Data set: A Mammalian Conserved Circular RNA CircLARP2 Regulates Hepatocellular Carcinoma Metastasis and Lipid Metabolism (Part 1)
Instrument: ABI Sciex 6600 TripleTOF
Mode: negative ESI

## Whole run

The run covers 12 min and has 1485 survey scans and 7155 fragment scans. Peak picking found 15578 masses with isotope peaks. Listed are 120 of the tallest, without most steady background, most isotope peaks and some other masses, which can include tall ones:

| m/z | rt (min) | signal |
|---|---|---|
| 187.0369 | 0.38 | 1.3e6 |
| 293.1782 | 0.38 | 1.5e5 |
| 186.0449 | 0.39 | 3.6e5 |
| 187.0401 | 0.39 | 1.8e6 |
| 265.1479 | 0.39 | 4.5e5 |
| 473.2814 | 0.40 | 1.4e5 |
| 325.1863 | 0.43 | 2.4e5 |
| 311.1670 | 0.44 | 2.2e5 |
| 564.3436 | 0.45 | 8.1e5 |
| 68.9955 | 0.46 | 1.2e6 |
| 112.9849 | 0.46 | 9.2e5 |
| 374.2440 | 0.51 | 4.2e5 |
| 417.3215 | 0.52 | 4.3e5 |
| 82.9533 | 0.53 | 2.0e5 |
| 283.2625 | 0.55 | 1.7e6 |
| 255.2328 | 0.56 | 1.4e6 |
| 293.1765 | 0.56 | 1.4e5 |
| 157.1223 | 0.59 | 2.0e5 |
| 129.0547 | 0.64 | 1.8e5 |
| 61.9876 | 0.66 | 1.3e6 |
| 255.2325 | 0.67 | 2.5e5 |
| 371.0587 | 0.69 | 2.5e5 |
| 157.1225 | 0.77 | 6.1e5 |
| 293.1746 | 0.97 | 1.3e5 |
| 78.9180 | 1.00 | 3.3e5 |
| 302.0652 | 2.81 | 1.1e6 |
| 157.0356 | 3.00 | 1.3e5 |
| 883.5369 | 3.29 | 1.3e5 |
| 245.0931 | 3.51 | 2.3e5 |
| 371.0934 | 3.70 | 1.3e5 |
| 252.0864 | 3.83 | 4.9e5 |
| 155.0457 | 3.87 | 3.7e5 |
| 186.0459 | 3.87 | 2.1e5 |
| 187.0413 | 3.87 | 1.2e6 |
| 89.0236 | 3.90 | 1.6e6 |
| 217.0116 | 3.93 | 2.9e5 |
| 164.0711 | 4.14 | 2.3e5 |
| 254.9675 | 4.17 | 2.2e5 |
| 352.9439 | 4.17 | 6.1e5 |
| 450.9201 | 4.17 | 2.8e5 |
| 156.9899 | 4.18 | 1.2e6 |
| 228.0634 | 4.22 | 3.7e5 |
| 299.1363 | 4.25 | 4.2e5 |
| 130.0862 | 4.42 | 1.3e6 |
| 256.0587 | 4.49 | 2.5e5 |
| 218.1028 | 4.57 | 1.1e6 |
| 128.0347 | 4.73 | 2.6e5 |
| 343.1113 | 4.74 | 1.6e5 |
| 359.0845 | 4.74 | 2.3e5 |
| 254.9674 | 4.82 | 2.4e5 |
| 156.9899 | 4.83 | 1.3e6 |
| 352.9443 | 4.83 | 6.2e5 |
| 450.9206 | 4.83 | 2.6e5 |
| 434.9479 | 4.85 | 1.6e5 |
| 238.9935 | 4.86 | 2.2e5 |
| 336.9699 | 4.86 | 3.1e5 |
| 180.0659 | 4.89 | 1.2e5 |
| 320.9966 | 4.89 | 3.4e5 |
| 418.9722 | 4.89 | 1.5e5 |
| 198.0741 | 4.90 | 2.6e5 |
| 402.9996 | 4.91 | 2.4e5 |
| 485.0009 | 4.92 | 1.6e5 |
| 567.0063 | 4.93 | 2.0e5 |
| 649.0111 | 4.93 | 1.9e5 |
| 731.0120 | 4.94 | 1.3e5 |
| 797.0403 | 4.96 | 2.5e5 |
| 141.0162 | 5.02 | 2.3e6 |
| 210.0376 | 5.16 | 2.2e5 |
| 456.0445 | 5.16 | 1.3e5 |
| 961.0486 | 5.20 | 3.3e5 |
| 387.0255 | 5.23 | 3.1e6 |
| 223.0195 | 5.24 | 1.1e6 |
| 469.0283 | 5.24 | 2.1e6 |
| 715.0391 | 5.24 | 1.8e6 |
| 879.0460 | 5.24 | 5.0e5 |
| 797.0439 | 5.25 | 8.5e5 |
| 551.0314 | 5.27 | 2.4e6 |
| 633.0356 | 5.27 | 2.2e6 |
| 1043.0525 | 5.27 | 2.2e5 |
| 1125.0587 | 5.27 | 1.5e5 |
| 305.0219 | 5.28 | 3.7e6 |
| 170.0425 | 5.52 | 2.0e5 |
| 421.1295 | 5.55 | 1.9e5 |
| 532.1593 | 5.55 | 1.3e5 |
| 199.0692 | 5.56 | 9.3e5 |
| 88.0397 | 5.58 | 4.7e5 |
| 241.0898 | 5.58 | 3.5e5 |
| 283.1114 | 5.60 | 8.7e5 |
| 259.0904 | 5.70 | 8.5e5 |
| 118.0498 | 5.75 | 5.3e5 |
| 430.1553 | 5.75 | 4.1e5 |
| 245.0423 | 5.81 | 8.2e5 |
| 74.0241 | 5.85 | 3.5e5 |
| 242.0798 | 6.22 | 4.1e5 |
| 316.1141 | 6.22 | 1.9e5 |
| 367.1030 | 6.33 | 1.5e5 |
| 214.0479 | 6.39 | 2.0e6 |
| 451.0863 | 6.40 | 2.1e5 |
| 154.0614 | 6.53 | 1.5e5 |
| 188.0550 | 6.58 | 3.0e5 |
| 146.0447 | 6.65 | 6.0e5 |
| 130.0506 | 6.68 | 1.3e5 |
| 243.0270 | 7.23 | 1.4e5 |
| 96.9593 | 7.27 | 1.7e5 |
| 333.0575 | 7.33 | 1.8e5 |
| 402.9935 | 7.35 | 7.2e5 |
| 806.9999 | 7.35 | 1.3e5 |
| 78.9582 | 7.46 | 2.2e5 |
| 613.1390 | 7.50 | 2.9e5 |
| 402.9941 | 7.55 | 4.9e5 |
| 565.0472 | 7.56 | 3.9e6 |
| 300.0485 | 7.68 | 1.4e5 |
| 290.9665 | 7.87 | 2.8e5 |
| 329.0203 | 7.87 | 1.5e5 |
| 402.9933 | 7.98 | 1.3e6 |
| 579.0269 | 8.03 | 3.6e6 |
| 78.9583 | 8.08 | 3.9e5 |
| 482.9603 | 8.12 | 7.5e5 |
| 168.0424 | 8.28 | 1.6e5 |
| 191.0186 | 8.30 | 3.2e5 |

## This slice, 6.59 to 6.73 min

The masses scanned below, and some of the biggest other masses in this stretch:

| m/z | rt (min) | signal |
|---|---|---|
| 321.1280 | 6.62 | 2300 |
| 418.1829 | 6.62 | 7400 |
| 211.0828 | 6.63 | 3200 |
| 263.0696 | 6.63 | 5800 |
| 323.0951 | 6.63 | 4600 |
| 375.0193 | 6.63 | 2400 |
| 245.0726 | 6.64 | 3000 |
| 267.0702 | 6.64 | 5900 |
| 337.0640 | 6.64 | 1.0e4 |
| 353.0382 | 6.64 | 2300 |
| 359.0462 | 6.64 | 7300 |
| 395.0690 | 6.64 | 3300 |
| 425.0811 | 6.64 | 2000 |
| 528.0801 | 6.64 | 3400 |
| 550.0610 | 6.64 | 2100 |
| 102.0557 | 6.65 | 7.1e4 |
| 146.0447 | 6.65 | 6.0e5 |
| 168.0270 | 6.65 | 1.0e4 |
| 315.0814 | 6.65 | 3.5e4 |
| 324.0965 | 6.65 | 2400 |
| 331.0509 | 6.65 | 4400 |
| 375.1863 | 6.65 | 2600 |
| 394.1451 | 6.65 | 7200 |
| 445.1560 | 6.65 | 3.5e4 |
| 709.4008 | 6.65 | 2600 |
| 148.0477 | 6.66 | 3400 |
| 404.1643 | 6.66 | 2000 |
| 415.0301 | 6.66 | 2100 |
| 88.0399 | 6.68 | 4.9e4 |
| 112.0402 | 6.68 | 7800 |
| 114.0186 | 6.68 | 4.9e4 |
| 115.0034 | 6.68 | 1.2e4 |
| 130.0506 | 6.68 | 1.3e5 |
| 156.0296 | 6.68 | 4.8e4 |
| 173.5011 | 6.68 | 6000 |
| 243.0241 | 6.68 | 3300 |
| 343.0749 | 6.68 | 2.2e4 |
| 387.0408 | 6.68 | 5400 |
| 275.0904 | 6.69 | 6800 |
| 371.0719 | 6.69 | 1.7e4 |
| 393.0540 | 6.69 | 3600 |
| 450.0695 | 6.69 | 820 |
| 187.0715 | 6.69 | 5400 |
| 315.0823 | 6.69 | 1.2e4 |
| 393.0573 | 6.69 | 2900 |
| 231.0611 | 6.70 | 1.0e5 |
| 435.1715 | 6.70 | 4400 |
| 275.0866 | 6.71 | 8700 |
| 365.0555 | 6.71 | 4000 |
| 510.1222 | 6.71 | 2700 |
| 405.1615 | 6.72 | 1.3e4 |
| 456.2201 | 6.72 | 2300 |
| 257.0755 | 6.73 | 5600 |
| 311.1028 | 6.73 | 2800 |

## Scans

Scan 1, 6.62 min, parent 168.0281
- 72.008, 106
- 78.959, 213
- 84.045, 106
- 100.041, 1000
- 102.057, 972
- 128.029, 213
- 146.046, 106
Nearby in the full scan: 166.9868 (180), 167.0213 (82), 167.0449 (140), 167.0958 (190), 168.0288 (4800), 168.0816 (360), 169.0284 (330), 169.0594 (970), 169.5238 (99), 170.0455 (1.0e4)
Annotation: The ion is C5H7NNaO4-. This ion alone may not settle the call. Some main peaks are unassigned, so the spectrum may be mixed.

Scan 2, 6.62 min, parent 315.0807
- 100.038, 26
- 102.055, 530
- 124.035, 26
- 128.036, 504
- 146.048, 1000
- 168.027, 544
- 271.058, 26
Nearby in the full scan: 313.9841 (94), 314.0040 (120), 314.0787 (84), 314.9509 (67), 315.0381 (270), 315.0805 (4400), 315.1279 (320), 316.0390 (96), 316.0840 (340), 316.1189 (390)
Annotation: Fragments with one fitting formula: 128.036 C5H6NO3-, 102.055 C4H8NO2-.

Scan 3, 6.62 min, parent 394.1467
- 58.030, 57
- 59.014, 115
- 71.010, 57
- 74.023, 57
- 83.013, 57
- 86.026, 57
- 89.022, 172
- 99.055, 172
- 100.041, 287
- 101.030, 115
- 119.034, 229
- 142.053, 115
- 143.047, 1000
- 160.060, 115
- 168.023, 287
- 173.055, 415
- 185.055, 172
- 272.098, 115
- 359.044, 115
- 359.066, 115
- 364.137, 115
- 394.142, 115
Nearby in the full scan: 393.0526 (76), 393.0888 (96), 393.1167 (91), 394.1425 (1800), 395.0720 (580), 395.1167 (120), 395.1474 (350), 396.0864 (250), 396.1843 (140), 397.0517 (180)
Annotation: Likely formula C14H25N3O10 ([M-H]-, ion C14H24N3O10-).

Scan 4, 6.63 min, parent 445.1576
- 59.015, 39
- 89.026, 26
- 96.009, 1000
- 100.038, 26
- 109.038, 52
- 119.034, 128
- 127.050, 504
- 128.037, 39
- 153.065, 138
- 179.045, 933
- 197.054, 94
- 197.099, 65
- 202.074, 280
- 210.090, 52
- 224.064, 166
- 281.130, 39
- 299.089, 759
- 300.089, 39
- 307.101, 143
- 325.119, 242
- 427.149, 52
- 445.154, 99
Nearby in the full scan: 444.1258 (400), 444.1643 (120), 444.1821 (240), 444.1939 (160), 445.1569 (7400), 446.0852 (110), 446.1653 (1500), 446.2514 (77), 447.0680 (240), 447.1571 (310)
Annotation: Reads as metal adduct ion. Estimated probability 0.53.

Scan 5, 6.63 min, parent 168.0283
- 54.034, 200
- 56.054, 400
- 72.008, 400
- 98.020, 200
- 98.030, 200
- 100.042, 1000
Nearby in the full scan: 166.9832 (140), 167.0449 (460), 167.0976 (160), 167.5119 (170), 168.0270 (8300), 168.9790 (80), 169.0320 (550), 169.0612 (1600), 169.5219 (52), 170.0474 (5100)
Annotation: The ion is C5H7NNaO4-. This ion alone may not settle the call. Some main peaks are unassigned, so the spectrum may be mixed.

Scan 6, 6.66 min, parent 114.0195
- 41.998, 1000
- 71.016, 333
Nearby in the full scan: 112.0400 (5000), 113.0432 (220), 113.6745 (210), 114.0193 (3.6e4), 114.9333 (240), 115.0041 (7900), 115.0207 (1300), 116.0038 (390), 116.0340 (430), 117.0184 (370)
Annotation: The ion is C4H4NO3-. Estimated probability 0.95.
Assigned peaks: m/z 41.998 CNO- (loss of C3H4O2)

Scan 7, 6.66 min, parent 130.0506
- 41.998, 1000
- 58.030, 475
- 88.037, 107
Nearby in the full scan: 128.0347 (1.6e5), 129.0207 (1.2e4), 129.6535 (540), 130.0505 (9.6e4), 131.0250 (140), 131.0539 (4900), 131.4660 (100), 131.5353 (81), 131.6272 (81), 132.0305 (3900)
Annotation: The ion is C5H8NO3-. Estimated probability 1.00. Likely class: Carboxylic acids and derivatives.
Assigned peaks: m/z 41.998 CNO- (loss of C4H8O2); m/z 58.030 C2H4NO- (loss of C3H4O2)

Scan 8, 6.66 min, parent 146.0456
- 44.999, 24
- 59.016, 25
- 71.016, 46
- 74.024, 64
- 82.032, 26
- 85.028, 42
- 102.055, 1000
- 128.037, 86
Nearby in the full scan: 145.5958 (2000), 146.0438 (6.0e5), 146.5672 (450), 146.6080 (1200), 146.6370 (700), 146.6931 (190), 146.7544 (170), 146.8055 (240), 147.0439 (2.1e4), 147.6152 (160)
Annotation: Neutral formula C5H9NO4 ([M-H]-); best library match glutamic acid, SMILES NC(CCC(=O)O)C(=O)O. Compound class: Organic acids and derivatives / Carboxylic acids and derivatives.
Assigned peaks: m/z 44.999 CHO2-; m/z 74.024 C2H4NO2- glycinate; m/z 102.055 C4H8NO2- (loss of CO2)

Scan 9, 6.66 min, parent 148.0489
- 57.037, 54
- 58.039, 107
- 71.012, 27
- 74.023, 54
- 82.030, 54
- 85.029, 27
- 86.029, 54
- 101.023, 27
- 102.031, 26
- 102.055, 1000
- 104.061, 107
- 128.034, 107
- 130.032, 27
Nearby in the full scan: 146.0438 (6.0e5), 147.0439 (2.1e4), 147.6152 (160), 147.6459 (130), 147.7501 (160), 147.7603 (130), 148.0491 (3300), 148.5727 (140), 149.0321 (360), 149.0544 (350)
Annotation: Fragments with one fitting formula: 102.055 C4H8NO2-, 82.030 C4H4NO-. The spectrum may be mixed.

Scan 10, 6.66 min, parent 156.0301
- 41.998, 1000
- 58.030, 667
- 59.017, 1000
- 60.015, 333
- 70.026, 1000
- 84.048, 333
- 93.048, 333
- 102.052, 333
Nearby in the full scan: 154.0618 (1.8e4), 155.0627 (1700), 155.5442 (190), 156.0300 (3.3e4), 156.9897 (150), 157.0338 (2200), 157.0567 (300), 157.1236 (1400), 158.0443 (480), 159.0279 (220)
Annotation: Tentative composition C6H6NO4-. A better scan would help confirm this.

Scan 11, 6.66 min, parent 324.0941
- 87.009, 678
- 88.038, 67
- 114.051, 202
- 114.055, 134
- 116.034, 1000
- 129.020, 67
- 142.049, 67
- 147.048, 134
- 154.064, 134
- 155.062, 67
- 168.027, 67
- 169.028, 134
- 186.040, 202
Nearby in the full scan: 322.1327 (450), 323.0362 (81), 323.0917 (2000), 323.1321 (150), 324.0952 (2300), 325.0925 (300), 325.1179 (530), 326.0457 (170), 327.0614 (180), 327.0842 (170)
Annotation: [M-H]- of C11H19NO10; best candidate, uncertain: N-Glycolylneuraminic acid, O=C(CO)NC1C(O)CC(O)(C(=O)O)OC1C(O)C(O)CO. Estimated probability 0.66.
Structure candidates for C11H19NO10 [M-H]-, most likely first: N-Glycolylneuraminic acid, O=C(CO)NC1C(O)CC(O)(C(=O)O)OC1C(O)C(O)CO 0.66; O=C(CO)NC(C(O)CC(=O)C(=O)O)C(O)C(O)C(O)CO 0.12; NC1(C(=O)CO)C(O)CC(O)(C(=O)O)OC1C(O)C(O)CO 0.04; O=C(CO)NC1C(O)CC(O)(C(=O)O)OC(C(O)CO)C1O 0.04; CC(=O)[NH+]([O-])C1C(O)CC(O)(C(=O)O)OC1C(O)C(O)CO 0.03; other 0.11
Assigned peaks: m/z 87.009 C3H3O3-; m/z 114.055 C5H8NO2-; m/z 116.034 C4H6NO3-; m/z 129.020 C5H5O4-; m/z 186.040 C7H8NO5-

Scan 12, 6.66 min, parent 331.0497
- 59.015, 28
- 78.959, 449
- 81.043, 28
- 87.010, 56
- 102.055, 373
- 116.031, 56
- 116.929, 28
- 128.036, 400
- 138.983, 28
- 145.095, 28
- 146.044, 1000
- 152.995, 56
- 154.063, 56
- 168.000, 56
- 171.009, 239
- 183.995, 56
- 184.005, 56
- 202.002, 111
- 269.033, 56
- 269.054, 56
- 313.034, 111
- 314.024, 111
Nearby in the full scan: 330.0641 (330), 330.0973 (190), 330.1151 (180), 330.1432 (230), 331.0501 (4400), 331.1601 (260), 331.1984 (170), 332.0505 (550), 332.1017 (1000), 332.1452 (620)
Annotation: Neutral losses: NH3 to 314.024. Fragments with one fitting formula: 128.036 C5H6NO3-, 102.055 C4H8NO2-.

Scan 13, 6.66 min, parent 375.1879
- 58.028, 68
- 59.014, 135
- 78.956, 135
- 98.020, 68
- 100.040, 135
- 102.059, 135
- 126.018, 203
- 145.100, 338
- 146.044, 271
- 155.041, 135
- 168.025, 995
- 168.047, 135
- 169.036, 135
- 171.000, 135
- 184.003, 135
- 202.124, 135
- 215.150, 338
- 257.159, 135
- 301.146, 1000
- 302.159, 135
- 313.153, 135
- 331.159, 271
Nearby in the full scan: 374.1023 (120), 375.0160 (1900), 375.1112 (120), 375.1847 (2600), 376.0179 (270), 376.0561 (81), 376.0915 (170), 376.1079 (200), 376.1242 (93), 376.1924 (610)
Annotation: Fragments with one fitting formula: 100.040 C4H6NO2-, 59.014 C2H3O2-.

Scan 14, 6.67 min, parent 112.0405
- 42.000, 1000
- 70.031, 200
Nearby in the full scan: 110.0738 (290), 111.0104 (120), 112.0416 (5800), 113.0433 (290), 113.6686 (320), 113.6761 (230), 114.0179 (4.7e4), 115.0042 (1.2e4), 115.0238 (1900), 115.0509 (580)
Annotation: Tentative composition C5H6NO2-. May be an in-source fragment.

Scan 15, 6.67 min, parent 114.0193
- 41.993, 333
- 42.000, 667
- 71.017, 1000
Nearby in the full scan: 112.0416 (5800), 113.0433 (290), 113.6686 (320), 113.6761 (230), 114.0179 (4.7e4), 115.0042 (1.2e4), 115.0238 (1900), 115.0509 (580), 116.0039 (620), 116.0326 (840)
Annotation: The ion is C4H4NO3-. Some main peaks are unassigned, so the spectrum may be mixed.

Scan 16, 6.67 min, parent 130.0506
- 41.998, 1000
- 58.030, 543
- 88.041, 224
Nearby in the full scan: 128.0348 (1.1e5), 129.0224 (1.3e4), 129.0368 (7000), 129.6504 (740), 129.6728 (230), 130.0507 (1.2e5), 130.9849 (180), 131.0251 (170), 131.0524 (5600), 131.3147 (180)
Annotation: The ion is C5H8NO3-. Estimated probability 1.00. Likely class: Carboxylic acids and derivatives.
Assigned peaks: m/z 41.998 CNO- (loss of C4H8O2); m/z 58.030 C2H4NO- (loss of C3H4O2); m/z 88.041 C3H6NO2- (loss of C2H2O)

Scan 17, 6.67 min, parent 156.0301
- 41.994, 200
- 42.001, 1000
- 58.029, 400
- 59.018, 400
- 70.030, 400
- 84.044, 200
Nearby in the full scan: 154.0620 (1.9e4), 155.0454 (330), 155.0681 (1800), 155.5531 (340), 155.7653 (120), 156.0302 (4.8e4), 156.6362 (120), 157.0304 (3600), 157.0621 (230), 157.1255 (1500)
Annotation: Tentative composition C6H6NO4-. A better scan would help confirm this. Some main peaks are unassigned, so the spectrum may be mixed.

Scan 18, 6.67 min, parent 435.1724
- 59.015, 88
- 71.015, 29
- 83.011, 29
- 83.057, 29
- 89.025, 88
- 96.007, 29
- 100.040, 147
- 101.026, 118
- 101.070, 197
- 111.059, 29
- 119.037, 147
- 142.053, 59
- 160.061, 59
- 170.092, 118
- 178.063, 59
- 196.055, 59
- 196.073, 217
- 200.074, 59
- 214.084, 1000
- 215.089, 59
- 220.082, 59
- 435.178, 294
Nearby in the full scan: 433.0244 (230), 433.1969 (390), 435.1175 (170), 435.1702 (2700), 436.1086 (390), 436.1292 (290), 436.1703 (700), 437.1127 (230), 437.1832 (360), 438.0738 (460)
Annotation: Likely formula C16H28N4O10 ([M-H]-, ion C16H27N4O10-). A better scan would help confirm this. Estimated probability 0.92.
Structure candidates for C16H28N4O10 [M-H]-, most likely first: CC(=O)NC1C(NC(=O)CC(N)C(=O)NC(C(=O)O)C(C)O)OC(CO)C(O)C1O (in silico) 0.10; other 0.90
Assigned peaks: m/z 59.015 C2H3O2-; m/z 89.025 C3H5O3-; m/z 100.040 C4H6NO2-; m/z 119.037 C5H3N4-; m/z 160.061 C6H10NO4-; m/z 196.073 C8H10N3O3-; m/z 220.082 C8H14NO6-

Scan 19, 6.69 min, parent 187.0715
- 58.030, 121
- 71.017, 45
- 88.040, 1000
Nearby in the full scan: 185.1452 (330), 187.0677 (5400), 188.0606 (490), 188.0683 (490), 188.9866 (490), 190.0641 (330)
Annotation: Likely formula C7H12N2O4 ([M-H]-, ion C7H11N2O4-). Estimated probability 0.99. Likely class: Carboxylic acids and derivatives.
Assigned peaks: m/z 58.030 C2H4NO-; m/z 88.040 C3H6NO2- (loss of C4H5NO2)

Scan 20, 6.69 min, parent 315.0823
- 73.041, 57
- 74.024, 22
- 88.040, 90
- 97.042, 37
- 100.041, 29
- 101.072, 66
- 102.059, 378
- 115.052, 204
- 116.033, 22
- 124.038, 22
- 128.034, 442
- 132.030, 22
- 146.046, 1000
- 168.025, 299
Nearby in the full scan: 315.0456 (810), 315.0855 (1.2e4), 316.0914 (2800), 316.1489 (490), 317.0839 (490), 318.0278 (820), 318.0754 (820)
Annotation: Fragments with one fitting formula: 101.072 C4H9N2O-, 88.040 C3H6NO2-, 73.041 C2H5N2O-.

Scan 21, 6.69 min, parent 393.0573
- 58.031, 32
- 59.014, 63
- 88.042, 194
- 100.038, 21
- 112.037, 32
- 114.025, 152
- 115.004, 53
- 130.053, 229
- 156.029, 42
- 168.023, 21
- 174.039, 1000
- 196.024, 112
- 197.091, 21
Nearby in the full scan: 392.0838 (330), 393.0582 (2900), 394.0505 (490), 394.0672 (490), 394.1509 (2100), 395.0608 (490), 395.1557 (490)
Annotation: Fragments with one fitting formula: 115.004 C4H3O4-, 59.014 C2H3O2-.

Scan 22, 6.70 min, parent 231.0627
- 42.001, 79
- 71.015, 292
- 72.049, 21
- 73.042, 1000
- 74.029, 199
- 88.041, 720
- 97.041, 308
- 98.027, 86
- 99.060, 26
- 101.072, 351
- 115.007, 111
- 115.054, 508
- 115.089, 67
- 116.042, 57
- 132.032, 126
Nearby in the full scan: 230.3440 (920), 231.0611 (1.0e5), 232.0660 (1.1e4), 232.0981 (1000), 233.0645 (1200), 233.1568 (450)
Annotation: Fragments with one fitting formula: 101.072 C4H9N2O-, 97.041 C4H5N2O-, 88.041 C3H6NO2-.

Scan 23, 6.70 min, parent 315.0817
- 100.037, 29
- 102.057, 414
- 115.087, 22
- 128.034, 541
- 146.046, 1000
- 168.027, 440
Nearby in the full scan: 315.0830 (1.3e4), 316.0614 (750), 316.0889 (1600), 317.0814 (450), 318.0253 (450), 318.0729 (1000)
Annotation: Fragments with one fitting formula: 102.057 C4H8NO2-. Formula candidates: C12H15N2O8- 0.30.

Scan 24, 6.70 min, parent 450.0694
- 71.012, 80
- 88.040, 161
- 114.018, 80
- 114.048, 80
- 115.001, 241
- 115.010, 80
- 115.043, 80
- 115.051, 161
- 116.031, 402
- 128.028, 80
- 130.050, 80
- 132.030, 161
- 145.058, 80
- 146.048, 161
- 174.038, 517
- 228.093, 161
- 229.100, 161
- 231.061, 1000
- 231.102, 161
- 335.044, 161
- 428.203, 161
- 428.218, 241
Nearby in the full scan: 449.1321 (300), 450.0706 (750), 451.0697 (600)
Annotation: Fragments with one fitting formula: 130.050 C5H8NO3-, 115.051 C4H7N2O2-, 88.040 C3H6NO2-.

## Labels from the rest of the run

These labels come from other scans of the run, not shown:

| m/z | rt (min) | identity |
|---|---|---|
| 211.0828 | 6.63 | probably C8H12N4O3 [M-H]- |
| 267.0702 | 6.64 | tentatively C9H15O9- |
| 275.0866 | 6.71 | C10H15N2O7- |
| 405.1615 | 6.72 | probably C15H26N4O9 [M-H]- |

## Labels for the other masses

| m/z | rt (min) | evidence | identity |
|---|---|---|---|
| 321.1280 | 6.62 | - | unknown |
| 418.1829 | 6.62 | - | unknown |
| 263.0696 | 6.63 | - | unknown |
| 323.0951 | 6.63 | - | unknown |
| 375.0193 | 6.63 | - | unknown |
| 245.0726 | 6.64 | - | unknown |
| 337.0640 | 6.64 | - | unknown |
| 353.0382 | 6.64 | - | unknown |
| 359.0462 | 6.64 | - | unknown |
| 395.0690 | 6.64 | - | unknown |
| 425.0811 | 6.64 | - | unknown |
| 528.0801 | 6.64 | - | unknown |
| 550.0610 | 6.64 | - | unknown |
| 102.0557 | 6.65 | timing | probably an in-source fragment of the molecule that gives 146.0447 (putatively glutamic acid) |
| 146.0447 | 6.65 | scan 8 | putatively glutamic acid, C5H9NO4 [M-H]- |
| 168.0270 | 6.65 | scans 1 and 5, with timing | probably [M+Na-2H]- of the molecule that gives 146.0447 (putatively glutamic acid) |
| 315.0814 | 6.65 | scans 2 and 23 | unknown |
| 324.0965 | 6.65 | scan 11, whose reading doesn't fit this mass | unknown |
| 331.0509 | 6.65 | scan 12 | unknown |
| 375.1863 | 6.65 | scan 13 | unknown |
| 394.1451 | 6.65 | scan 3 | probably C14H25N3O10 [M-H]- |
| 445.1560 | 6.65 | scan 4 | probably a metal adduct ion |
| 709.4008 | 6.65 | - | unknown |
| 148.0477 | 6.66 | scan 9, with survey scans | probably an isotope peak of 146.0447 |
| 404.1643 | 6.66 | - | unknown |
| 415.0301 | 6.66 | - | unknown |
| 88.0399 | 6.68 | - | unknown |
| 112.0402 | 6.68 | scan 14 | tentatively C5H6NO2- |
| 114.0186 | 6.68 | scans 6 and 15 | C4H4NO3- |
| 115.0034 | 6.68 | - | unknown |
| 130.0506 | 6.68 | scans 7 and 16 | C5H8NO3- |
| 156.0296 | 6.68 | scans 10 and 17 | tentatively C6H6NO4- |
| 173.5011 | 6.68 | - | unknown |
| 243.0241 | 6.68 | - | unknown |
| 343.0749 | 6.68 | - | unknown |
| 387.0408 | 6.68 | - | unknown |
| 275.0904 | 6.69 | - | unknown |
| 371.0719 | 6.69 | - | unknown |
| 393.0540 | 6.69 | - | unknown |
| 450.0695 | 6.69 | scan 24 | unknown |
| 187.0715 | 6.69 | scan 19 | probably C7H12N2O4 [M-H]- |
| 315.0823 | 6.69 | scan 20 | unknown |
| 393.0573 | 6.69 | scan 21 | unknown |
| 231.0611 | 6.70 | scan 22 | unknown |
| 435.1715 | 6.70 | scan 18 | probably C16H28N4O10 [M-H]- |
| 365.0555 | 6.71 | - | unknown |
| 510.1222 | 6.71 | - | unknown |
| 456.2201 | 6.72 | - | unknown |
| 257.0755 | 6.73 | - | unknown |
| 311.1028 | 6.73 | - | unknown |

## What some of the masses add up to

- At 6.65 min, 3 masses probably come from one molecule, putatively glutamic acid (C5H9NO4): 146.0447 [M-H]-, 168.0270 [M+Na-2H]- and 102.0557 fragment.